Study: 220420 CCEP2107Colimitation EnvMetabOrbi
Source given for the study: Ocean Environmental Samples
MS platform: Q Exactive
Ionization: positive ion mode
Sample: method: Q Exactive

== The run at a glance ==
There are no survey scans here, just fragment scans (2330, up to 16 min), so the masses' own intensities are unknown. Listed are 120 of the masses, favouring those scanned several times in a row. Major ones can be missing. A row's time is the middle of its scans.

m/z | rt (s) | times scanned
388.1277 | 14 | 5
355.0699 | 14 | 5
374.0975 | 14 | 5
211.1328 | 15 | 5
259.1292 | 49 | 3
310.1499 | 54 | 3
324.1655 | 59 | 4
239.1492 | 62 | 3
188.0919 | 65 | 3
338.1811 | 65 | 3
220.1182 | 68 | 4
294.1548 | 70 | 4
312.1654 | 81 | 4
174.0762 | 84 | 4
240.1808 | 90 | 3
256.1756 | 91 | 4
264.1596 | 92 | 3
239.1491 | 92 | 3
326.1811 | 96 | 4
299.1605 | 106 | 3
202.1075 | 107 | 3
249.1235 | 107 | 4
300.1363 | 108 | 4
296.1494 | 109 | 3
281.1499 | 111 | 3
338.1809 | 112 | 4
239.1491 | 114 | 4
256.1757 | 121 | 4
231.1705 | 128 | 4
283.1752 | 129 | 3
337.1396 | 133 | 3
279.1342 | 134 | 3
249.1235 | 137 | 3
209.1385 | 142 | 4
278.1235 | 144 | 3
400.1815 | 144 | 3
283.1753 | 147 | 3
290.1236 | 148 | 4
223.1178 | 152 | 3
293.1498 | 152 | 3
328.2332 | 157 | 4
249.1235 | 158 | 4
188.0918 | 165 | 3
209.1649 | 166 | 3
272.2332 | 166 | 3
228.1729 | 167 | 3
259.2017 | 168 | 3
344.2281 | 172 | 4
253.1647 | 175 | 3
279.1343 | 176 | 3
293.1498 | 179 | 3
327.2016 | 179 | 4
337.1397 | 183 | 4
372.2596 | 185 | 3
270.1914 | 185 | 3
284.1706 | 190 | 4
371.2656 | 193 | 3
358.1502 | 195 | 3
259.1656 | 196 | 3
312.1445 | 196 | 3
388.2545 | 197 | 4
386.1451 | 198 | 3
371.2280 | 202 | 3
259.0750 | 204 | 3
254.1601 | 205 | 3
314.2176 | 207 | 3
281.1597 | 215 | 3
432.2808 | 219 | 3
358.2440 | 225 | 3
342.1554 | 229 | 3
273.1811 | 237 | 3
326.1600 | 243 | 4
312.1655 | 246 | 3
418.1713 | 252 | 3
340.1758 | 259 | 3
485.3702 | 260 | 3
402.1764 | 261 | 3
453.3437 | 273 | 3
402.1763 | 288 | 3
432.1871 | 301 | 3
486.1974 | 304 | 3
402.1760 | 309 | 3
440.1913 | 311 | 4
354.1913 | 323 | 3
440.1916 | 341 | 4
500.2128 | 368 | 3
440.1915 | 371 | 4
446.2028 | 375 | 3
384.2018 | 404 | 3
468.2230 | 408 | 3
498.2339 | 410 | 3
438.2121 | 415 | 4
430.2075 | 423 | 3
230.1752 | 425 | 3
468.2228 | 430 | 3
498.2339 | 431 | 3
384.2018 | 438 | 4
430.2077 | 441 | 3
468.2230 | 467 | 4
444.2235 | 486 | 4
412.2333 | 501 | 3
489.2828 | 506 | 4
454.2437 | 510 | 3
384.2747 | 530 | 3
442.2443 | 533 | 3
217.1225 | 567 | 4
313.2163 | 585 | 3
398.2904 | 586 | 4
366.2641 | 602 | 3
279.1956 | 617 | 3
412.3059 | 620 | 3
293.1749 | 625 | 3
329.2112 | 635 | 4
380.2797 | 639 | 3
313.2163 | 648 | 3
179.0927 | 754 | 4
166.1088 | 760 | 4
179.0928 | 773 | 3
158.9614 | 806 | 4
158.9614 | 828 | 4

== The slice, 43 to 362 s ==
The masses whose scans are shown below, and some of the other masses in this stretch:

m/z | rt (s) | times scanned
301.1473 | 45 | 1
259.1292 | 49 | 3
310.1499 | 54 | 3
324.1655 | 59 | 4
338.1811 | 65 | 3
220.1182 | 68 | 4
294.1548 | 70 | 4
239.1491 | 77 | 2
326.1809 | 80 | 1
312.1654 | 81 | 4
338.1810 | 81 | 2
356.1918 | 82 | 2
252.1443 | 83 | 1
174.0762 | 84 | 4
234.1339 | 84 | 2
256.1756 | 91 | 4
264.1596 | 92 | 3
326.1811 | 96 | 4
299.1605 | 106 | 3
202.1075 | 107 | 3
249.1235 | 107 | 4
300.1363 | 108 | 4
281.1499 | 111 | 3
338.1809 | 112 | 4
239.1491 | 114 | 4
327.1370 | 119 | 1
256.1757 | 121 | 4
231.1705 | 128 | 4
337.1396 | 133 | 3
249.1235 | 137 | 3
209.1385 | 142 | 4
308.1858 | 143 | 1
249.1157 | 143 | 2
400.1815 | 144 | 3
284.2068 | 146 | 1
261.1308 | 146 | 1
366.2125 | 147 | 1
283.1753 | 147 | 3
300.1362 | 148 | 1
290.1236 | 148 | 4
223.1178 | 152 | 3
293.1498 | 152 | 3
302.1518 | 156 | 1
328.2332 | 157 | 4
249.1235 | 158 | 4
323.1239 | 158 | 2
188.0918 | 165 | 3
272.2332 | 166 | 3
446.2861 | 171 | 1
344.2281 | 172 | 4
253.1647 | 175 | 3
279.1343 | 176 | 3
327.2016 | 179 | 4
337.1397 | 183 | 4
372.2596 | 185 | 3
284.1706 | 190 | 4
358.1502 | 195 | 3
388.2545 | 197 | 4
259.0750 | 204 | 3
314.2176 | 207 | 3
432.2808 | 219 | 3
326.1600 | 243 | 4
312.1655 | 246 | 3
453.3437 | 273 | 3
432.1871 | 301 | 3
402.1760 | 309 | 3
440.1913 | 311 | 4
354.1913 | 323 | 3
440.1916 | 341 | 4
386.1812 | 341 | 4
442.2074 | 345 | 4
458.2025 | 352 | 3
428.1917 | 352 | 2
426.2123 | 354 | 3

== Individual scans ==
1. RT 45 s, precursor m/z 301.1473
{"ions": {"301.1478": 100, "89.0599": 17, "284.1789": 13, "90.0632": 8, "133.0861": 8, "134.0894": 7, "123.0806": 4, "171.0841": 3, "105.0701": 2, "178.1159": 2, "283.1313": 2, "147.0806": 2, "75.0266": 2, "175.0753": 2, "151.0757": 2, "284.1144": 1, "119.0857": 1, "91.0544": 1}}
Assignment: Low-mass fragments fit 151.0757 C9H11O2+, 133.0861 C6H13O3+, 123.0806 C8H11O+, 119.0857 C9H11+, 105.0701 C8H9+, 91.0544 C7H7+, 89.0599 C4H9O2+. Possible markers: 133.0861 (polyethylene glycol unit), 89.0599 (polyethylene glycol unit). No confident formula. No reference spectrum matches.

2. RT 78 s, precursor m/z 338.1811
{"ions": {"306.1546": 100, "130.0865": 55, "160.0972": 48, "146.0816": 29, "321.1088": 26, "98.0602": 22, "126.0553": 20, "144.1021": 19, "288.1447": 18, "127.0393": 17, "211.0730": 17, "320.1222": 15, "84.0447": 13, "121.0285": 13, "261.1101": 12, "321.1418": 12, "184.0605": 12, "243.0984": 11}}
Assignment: C14H28NO8+; most likely C14H27NO8 as [M+H]+. No structure assigned. Estimated probability 0.83. Class: Organooxygen compounds.
Peaks:
- 306.1546 = C13H24NO7+ loss of CH4O
- 288.1447 = C13H22NO6+
- 184.0605 = C8H10NO4+
- 160.0972 = C7H14NO3+ loss of C7H14O5
- 146.0816 = C6H12NO3+ loss of C8H16O5
- 144.1021 = C7H14NO2+ loss of C7H14O6
- 130.0865 = C6H12NO2+
- 127.0393 = C6H7O3+
- 126.0553 = C6H8NO2+
- 121.0285 = C7H5O2+
- 98.0602 = C5H8NO+
- 84.0447 = C4H6NO+

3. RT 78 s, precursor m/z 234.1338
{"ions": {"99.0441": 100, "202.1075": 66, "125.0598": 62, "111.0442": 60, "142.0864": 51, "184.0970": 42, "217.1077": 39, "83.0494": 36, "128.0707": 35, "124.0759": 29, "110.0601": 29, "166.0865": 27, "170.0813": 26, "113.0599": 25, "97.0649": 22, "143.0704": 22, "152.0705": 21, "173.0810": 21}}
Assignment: Tentatively N-(4-hydroxy-2,5-dimethoxy-6-methyloxan-3-yl)acetamide, COC1OC(C)C(OC)C(O)C1NC(C)=O or a related isomer (C10H19NO5, [M+H]+). Estimated probability 0.51. Class: Organooxygen compounds.
Peaks:
- 217.1077 = C10H17O5+ loss of NH3
- 202.1075 = C9H16NO4+ loss of CH4O
- 184.0970 = C9H14NO3+
- 173.0810 = C8H13O4+ loss of C2H7NO
- 170.0813 = C8H12NO3+
- 166.0865 = C9H12NO2+
- 152.0705 = C8H10NO2+
- 143.0704 = C7H11O3+ loss of C3H9NO2
- 142.0864 = C7H12NO2+ loss of C3H8O3
- 128.0707 = C6H10NO2+ loss of C4H10O3
- 125.0598 = C7H9O2+
- 124.0759 = C7H10NO+
- 113.0599 = C6H9O2+ loss of C4H11NO3
- 111.0442 = C6H7O2+
- 110.0601 = C6H8NO+
- 99.0441 = C5H7O2+ loss of C5H13NO3
- 97.0649 = C6H9O+ loss of C4H11NO4
- 83.0494 = C5H7O+ loss of C5H13NO4

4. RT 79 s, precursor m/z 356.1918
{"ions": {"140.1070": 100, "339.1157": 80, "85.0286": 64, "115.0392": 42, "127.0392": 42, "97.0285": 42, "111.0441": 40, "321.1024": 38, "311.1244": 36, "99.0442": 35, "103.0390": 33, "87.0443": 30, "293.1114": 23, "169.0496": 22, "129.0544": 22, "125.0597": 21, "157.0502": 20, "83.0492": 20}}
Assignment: Tentative composition C14H30NO9+. Another ion of the same compound would help confirm this. Estimated probability 0.76.
Peaks:
- 169.0496 = C8H9O4+
- 157.0502 = C7H9O4+
- 140.1070 = C8H14NO+
- 129.0544 = C6H9O3+
- 127.0392 = C6H7O3+
- 125.0597 = C7H9O2+
- 115.0392 = C5H7O3+
- 111.0441 = C6H7O2+
- 103.0390 = C4H7O3+
- 99.0442 = C5H7O2+
- 97.0285 = C5H5O2+
- 87.0443 = C4H7O2+
- 85.0286 = C4H5O2+
- 83.0492 = C5H7O+

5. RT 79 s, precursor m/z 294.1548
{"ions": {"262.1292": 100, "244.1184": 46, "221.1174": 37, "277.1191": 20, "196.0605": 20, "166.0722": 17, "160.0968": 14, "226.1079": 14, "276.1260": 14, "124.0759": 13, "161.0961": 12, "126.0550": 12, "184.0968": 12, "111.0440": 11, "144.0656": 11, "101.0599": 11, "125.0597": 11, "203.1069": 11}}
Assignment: C12H24NO7+; most likely C12H23NO7 as [M+H]+. No structure assigned. Estimated probability 0.74.
Peaks:
- 262.1292 = C11H20NO6+ loss of CH4O
- 244.1184 = C11H18NO5+
- 226.1079 = C11H16NO4+
- 196.0605 = C9H10NO4+
- 184.0968 = C9H14NO3+
- 161.0961 = C11H13O+
- 160.0968 = C7H14NO3+ loss of C5H10O4
- 144.0656 = C6H10NO3+ loss of C6H14O4
- 126.0550 = C6H8NO2+
- 125.0597 = C7H9O2+
- 124.0759 = C7H10NO+
- 111.0440 = C6H7O2+
- 101.0599 = C5H9O2+ loss of C7H15NO5

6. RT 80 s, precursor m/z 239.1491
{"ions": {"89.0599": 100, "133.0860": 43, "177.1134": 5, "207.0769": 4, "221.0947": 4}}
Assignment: Likely pentaethylene glycol, OCCOCCOCCOCCOCCO (C10H22O6, [M+H]+). Estimated probability 0.88. Class: Organooxygen compounds.
Chance of each structure for C10H22O6 [M+H]+:
- pentaethylene glycol, OCCOCCOCCOCCOCCO 88%
- not listed 12%
Peaks:
- 133.0860 = C6H13O3+ (piece *CCOCCOCCO)
- 89.0599 = C4H9O2+ (piece *CCOCCO)

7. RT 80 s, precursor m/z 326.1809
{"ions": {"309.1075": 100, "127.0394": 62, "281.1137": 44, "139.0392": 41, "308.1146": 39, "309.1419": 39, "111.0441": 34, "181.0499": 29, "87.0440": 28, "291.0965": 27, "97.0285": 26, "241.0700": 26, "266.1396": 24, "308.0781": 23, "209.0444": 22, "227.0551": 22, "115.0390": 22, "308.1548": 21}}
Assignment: Tentative composition C13H28NO8+. The call may need more than this one scan.

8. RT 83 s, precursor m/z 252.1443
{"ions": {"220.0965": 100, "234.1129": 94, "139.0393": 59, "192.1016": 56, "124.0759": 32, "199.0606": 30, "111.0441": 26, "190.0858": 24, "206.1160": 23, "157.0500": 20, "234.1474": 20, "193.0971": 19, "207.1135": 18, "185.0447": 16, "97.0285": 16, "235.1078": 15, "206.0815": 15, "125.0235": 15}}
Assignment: Ion formula C10H22NO6+; adduct and structure open. Another ion of the same compound would help confirm this.

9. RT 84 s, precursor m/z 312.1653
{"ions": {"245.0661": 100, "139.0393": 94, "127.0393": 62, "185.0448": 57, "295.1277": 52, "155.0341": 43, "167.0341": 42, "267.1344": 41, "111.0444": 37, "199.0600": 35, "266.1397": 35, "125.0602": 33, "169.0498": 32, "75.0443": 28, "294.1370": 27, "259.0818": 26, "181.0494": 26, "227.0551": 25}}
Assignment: Tentative composition C12H26NO8+. Another ion of the same compound would help confirm this. Estimated probability 0.89.
Peaks:
- 199.0600 = C9H11O5+
- 181.0494 = C9H9O4+
- 169.0498 = C8H9O4+
- 167.0341 = C8H7O4+
- 155.0341 = C7H7O4+
- 139.0393 = C7H7O3+
- 127.0393 = C6H7O3+
- 125.0602 = C7H9O2+
- 111.0444 = C6H7O2+
- 75.0443 = C3H7O2+

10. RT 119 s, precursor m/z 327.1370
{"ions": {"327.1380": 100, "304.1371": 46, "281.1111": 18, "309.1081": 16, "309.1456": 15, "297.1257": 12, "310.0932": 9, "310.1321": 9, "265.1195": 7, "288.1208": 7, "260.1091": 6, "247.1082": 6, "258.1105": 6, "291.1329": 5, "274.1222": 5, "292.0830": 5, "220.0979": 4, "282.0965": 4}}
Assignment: Precursor loses CH2O to 297.1257. No confident formula. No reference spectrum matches.

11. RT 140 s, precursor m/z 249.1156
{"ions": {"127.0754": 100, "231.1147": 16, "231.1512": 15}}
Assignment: Low-mass fragments fit 127.0754 C7H11O2+. Formula candidates: C11H21O4S+ 0.27. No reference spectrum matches.

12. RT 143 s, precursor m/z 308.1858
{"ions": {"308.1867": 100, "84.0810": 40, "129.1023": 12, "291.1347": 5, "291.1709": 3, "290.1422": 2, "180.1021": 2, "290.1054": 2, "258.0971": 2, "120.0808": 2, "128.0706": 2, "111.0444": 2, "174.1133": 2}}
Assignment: Tentative composition C17H26NO4+. Estimated probability 0.80.
Peaks:
- 308.1867 = precursor
- 180.1021 = C10H14NO2+ loss of C7H12O2
- 174.1133 = C8H16NO3+ loss of C9H10O
- 128.0706 = C6H10NO2+ loss of C11H16O2
- 120.0808 = C8H10N+ loss of C9H16O4
- 111.0444 = C6H7O2+ loss of C11H19NO2
- 84.0810 = C5H10N+

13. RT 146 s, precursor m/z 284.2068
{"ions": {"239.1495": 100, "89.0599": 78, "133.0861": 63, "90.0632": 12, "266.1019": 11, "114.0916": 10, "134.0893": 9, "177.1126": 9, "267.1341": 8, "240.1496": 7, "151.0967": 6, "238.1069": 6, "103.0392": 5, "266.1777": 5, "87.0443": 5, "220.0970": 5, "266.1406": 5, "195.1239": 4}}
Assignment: [M+NH4]+ of C12H26O6; best candidate, uncertain: 3,6,9,12,15-Pentaoxaheptadecan-1-ol, CCOCCOCCOCCOCCOCCO. Estimated probability 0.52. Class: Organooxygen compounds.
Chance of each structure for C12H26O6 [M+NH4]+:
- 3,6,9,12,15-Pentaoxaheptadecan-1-ol, CCOCCOCCOCCOCCOCCO 52%
- not listed 48%
Peaks:
- 239.1495 = C10H23O6+ loss of C2H7N
- 151.0967 = C6H15O4+ loss of C6H15NO2
- 133.0861 = C6H13O3+
- 103.0392 = C4H7O3+
- 89.0599 = C4H9O2+
- 87.0443 = C4H7O2+

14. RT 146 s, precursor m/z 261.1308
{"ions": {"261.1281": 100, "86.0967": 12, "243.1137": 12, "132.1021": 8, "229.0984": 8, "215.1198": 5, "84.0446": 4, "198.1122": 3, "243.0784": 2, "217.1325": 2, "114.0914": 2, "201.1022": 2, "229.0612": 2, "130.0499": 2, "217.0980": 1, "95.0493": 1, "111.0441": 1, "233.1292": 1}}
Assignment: Probably not a sample metabolite as such: calcium adduct ion, CaC10H25N2OS+. Estimated probability 0.51.

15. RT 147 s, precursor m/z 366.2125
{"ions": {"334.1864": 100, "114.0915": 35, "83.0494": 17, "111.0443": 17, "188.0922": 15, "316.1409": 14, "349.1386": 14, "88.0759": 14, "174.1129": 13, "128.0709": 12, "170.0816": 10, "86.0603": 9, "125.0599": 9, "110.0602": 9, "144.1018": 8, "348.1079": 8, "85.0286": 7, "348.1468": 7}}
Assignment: C16H32NO8+; most likely C16H31NO8 as [M+H]+. No structure assigned. Estimated probability 0.86.
Peaks:
- 334.1864 = C15H28NO7+ loss of CH4O
- 188.0922 = C8H14NO4+ loss of C8H18O4
- 174.1129 = C8H16NO3+ loss of C8H16O5
- 170.0816 = C8H12NO3+
- 144.1018 = C7H14NO2+
- 128.0709 = C6H10NO2+
- 125.0599 = C7H9O2+
- 114.0915 = C6H12NO+
- 111.0443 = C6H7O2+
- 110.0602 = C6H8NO+
- 88.0759 = C4H10NO+
- 86.0603 = C4H8NO+
- 85.0286 = C4H5O2+
- 83.0494 = C5H7O+

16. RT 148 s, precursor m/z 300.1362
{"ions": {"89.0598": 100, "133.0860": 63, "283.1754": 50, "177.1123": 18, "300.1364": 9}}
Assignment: Low-mass fragments fit 133.0860 C6H13O3+, 89.0598 C4H9O2+. Possible markers: 133.0860 (polyethylene glycol unit), 89.0598 (polyethylene glycol unit). No confident formula. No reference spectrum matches.

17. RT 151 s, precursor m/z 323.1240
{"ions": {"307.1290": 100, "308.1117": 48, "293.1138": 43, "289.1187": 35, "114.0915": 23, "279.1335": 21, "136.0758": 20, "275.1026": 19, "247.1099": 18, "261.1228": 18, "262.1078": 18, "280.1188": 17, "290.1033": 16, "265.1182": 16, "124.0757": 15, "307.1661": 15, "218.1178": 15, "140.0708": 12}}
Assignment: Ion formula C15H19N2O6+; adduct and structure open. A better scan would help confirm this. Estimated probability 0.97.
Peaks:
- 293.1138 = C14H17N2O5+ loss of CH2O
- 280.1188 = C14H18NO5+ loss of HNCO
- 279.1335 = C14H19N2O4+ loss of CO2
- 275.1026 = C14H15N2O4+ loss of CH4O2
- 265.1182 = C13H17N2O4+ loss of C2H2O2
- 262.1078 = C14H16NO4+ loss of CH3NO2
- 261.1228 = C14H17N2O3+ loss of CH2O3
- 218.1178 = C13H16NO2+ loss of C2H3NO4
- 140.0708 = C7H10NO2+ loss of C8H9NO4
- 136.0758 = C8H10NO+ loss of C7H9NO5
- 124.0757 = C7H10NO+ loss of C8H9NO5
- 114.0915 = C6H12NO+

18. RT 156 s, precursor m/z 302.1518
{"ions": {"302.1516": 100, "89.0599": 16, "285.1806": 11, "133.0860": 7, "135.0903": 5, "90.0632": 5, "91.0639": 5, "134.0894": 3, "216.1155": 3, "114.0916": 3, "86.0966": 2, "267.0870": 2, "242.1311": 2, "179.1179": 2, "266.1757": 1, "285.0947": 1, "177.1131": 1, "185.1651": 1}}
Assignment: Precursor loses C2H4O2 to 242.1311. Low-mass fragments fit 133.0860 C6H13O3+, 114.0916 C6H12NO+, 89.0599 C4H9O2+, 86.0966 C5H12N+. Possible markers: 133.0860 (polyethylene glycol unit), 89.0599 (polyethylene glycol unit). No confident formula. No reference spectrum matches.

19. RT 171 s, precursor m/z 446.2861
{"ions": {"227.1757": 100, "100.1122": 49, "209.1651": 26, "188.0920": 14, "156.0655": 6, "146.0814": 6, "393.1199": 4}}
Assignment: Low-mass fragments fit 156.0655 C7H10NO3+, 146.0814 C6H12NO3+, 100.1122 C6H14N+. Formula candidates: C21H40N3O7+ 0.35. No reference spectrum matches.

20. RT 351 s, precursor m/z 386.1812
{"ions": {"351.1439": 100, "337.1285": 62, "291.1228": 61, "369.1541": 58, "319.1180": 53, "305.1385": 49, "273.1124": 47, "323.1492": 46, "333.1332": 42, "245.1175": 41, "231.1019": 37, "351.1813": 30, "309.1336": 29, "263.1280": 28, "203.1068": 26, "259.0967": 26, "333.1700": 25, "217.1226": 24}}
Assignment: C18H28NO8+; most likely C18H24O8 as [M+NH4]+. No structure assigned. Estimated probability 0.99.
Peaks:
- 369.1541 = C18H25O8+ loss of NH3
- 351.1439 = C18H23O7+ loss of H2O + NH3
- 337.1285 = C17H21O7+
- 333.1332 = C18H21O6+ loss of 2 H2O + NH3
- 323.1492 = C17H23O6+ loss of CH5NO2
- 319.1180 = C17H19O6+
- 309.1336 = C16H21O6+ loss of C2H7NO2
- 305.1385 = C17H21O5+
- 291.1228 = C16H19O5+
- 273.1124 = C16H17O4+
- 263.1280 = C15H19O4+ loss of C3H9NO4
- 259.0967 = C15H15O4+
- 245.1175 = C15H17O3+
- 217.1226 = C14H17O2+ loss of C4H11NO6
- 203.1068 = C13H15O2+ loss of C5H13NO6

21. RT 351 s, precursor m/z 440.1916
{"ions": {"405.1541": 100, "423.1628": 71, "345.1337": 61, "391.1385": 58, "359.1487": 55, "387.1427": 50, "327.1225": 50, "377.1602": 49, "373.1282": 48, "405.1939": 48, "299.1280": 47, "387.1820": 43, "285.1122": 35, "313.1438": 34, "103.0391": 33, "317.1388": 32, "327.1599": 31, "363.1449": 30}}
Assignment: C21H30NO9+; most likely C21H26O9 as [M+NH4]+. No structure assigned. Estimated probability 0.98.
Peaks:
- 405.1541 = C21H25O8+ loss of H2O + NH3
- 391.1385 = C20H23O8+
- 377.1602 = C20H25O7+ loss of CH5NO2
- 373.1282 = C20H21O7+
- 363.1449 = C19H23O7+ loss of C2H7NO2
- 359.1487 = C20H23O6+
- 345.1337 = C19H21O6+
- 327.1599 = C20H23O4+
- 327.1225 = C19H19O5+
- 317.1388 = C18H21O5+ loss of C3H9NO4
- 313.1438 = C19H21O4+
- 299.1280 = C18H19O4+
- 103.0391 = C4H7O3+

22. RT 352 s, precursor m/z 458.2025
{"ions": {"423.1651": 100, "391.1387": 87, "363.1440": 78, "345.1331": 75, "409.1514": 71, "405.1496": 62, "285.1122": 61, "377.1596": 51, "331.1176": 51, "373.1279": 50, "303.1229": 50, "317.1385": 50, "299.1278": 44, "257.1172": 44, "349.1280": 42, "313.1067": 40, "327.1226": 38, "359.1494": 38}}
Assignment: C21H32NO10+; most likely C21H28O10 as [M+NH4]+. No structure assigned. Estimated probability 0.96.
Peaks:
- 423.1651 = C21H27O9+ loss of H2O + NH3
- 391.1387 = C20H23O8+
- 377.1596 = C20H25O7+
- 373.1279 = C20H21O7+
- 363.1440 = C19H23O7+
- 359.1494 = C20H23O6+
- 349.1280 = C18H21O7+
- 345.1331 = C19H21O6+
- 331.1176 = C18H19O6+
- 327.1226 = C19H19O5+
- 317.1385 = C18H21O5+
- 313.1067 = C18H17O5+
- 299.1278 = C18H19O4+

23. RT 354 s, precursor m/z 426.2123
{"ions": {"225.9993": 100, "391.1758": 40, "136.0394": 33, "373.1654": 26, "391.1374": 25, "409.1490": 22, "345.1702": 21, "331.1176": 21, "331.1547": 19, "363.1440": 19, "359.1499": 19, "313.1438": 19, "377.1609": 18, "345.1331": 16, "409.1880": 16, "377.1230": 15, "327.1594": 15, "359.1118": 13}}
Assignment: Ion formula C21H32NO8+; adduct and structure open. Estimated probability 1.00.
Peaks:
- 391.1758 = C21H27O7+ loss of H2O + NH3
- 377.1609 = C20H25O7+
- 373.1654 = C21H25O6+ loss of 2 H2O + NH3
- 363.1440 = C19H23O7+
- 359.1499 = C20H23O6+
- 345.1702 = C20H25O5+
- 345.1331 = C19H21O6+
- 331.1547 = C19H23O5+
- 331.1176 = C18H19O6+
- 327.1594 = C20H23O4+
- 313.1438 = C19H21O4+

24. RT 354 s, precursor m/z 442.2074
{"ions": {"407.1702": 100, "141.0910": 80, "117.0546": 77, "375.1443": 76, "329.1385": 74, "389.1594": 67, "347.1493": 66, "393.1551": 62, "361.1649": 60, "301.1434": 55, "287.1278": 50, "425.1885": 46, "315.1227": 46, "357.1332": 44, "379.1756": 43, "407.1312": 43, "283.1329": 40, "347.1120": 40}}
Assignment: C21H32NO9+; most likely C21H28O9 as [M+NH4]+. No structure assigned. Estimated probability 0.98.
Peaks:
- 407.1702 = C21H27O8+ loss of H2O + NH3
- 393.1551 = C20H25O8+
- 389.1594 = C21H25O7+ loss of 2 H2O + NH3
- 379.1756 = C20H27O7+ loss of CH5NO2
- 375.1443 = C20H23O7+
- 361.1649 = C20H25O6+
- 357.1332 = C20H21O6+
- 347.1493 = C19H23O6+
- 347.1120 = C18H19O7+
- 329.1385 = C19H21O5+
- 315.1227 = C18H19O5+
- 301.1434 = C18H21O4+
- 283.1329 = C18H19O3+
- 141.0910 = C8H13O2+
- 117.0546 = C5H9O3+

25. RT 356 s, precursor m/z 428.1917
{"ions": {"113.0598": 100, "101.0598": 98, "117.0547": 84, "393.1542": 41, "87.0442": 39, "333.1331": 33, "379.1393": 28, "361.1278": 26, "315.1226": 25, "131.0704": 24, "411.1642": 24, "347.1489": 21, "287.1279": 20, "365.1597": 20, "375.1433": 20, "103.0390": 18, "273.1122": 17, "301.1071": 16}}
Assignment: C20H30NO9+; most likely C20H26O9 as [M+NH4]+. No structure assigned. Estimated probability 0.99.
Peaks:
- 411.1642 = C20H27O9+ loss of NH3
- 393.1542 = C20H25O8+ loss of H2O + NH3
- 379.1393 = C19H23O8+
- 375.1433 = C20H23O7+ loss of 2 H2O + NH3
- 365.1597 = C19H25O7+ loss of CH5NO2
- 361.1278 = C19H21O7+
- 347.1489 = C19H23O6+
- 333.1331 = C18H21O6+
- 315.1226 = C18H19O5+
- 301.1071 = C17H17O5+
- 287.1279 = C17H19O4+
- 131.0704 = C6H11O3+
- 117.0547 = C5H9O3+
- 113.0598 = C6H9O2+
- 103.0390 = C4H7O3+
- 101.0598 = C5H9O2+
- 87.0442 = C4H7O2+

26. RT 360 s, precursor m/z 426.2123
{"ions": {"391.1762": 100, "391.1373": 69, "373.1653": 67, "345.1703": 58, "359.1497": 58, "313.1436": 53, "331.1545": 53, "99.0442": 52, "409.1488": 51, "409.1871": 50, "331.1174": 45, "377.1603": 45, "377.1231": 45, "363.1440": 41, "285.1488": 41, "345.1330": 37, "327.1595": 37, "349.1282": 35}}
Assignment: C21H32NO8+; most likely C21H28O8 as [M+NH4]+. No structure assigned. Estimated probability 0.94.
Peaks:
- 409.1871 = C21H29O8+ loss of NH3
- 391.1762 = C21H27O7+ loss of H2O + NH3
- 377.1603 = C20H25O7+
- 373.1653 = C21H25O6+ loss of 2 H2O + NH3
- 363.1440 = C19H23O7+
- 359.1497 = C20H23O6+
- 349.1282 = C18H21O7+
- 345.1703 = C20H25O5+
- 345.1330 = C19H21O6+
- 331.1545 = C19H23O5+
- 331.1174 = C18H19O6+
- 327.1595 = C20H23O4+
- 313.1436 = C19H21O4+
- 285.1488 = C18H21O3+
- 99.0442 = C5H7O2+

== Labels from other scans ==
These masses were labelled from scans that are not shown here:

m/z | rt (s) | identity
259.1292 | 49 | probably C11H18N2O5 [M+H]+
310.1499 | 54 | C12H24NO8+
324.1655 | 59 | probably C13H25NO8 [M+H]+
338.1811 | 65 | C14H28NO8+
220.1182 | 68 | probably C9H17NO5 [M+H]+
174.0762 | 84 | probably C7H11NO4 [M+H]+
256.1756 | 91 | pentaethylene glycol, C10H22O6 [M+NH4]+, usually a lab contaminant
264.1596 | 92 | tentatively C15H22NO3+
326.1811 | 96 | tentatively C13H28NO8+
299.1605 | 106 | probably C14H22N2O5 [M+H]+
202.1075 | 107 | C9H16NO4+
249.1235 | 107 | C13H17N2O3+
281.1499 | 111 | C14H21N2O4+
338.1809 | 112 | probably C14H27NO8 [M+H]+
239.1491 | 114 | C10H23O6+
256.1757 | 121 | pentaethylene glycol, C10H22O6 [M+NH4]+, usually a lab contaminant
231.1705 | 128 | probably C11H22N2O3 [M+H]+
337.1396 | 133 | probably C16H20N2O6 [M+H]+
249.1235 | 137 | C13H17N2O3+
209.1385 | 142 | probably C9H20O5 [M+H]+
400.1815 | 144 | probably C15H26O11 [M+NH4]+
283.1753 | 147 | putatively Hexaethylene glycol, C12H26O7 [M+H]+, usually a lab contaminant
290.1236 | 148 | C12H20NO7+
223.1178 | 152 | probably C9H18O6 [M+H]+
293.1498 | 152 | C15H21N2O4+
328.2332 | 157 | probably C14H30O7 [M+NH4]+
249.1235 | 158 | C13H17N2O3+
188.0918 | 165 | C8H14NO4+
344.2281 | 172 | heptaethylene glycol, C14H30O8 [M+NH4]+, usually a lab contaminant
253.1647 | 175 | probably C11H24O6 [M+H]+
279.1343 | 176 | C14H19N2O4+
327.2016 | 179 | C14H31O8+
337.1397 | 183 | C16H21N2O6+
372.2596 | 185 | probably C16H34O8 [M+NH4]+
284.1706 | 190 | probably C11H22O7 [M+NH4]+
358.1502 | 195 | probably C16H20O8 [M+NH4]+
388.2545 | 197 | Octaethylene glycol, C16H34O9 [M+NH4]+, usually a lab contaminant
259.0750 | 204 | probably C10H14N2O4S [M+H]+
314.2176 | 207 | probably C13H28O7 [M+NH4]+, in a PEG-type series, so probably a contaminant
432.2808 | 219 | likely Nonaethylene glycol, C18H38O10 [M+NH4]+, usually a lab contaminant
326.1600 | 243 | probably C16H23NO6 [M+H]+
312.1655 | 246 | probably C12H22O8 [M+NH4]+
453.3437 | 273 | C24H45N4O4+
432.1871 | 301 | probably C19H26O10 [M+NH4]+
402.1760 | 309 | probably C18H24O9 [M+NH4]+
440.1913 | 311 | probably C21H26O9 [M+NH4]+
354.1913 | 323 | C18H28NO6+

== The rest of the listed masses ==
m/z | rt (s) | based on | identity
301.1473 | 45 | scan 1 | not assigned
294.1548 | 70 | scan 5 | probably C12H23NO7 [M+H]+
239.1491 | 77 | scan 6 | likely pentaethylene glycol, C10H22O6 [M+H]+, usually a lab contaminant
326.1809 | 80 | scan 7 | tentatively C13H28NO8+
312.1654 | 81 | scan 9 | tentatively C12H26NO8+
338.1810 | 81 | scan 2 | probably C14H27NO8 [M+H]+
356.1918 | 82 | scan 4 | tentatively C14H30NO9+
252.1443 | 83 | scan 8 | probably C10H22NO6+
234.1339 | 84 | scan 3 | tentatively N-(4-hydroxy-2,5-dimethoxy-6-methyloxan-3-yl)acetamide or an isomer, C10H19NO5 [M+H]+
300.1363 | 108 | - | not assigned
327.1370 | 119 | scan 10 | not assigned
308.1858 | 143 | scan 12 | tentatively C17H26NO4+
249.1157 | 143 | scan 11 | not assigned
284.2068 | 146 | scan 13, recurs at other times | tentatively 3,6,9,12,15-Pentaoxaheptadecan-1-ol, C12H26O6 [M+NH4]+, usually a lab contaminant (perhaps background, or a peak's tail)
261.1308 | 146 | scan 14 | probably a calcium adduct ion
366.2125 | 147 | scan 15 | probably C16H31NO8 [M+H]+
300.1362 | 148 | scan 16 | not assigned
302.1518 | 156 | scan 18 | not assigned
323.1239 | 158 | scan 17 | probably C15H19N2O6+
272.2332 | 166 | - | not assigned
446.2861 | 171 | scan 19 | not assigned
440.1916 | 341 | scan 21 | probably C21H26O9 [M+NH4]+
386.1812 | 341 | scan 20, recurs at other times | probably C18H24O8 [M+NH4]+ (perhaps background, or a peak's tail)
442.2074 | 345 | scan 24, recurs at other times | probably C21H28O9 [M+NH4]+ (perhaps background, or a peak's tail)
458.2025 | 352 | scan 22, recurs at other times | probably C21H28O10 [M+NH4]+ (perhaps background, or a peak's tail)
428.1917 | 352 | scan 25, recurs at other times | probably C20H26O9 [M+NH4]+ (perhaps background, or a peak's tail)
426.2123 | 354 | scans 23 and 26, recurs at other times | probably C21H28O8 [M+NH4]+ (perhaps background, or a peak's tail)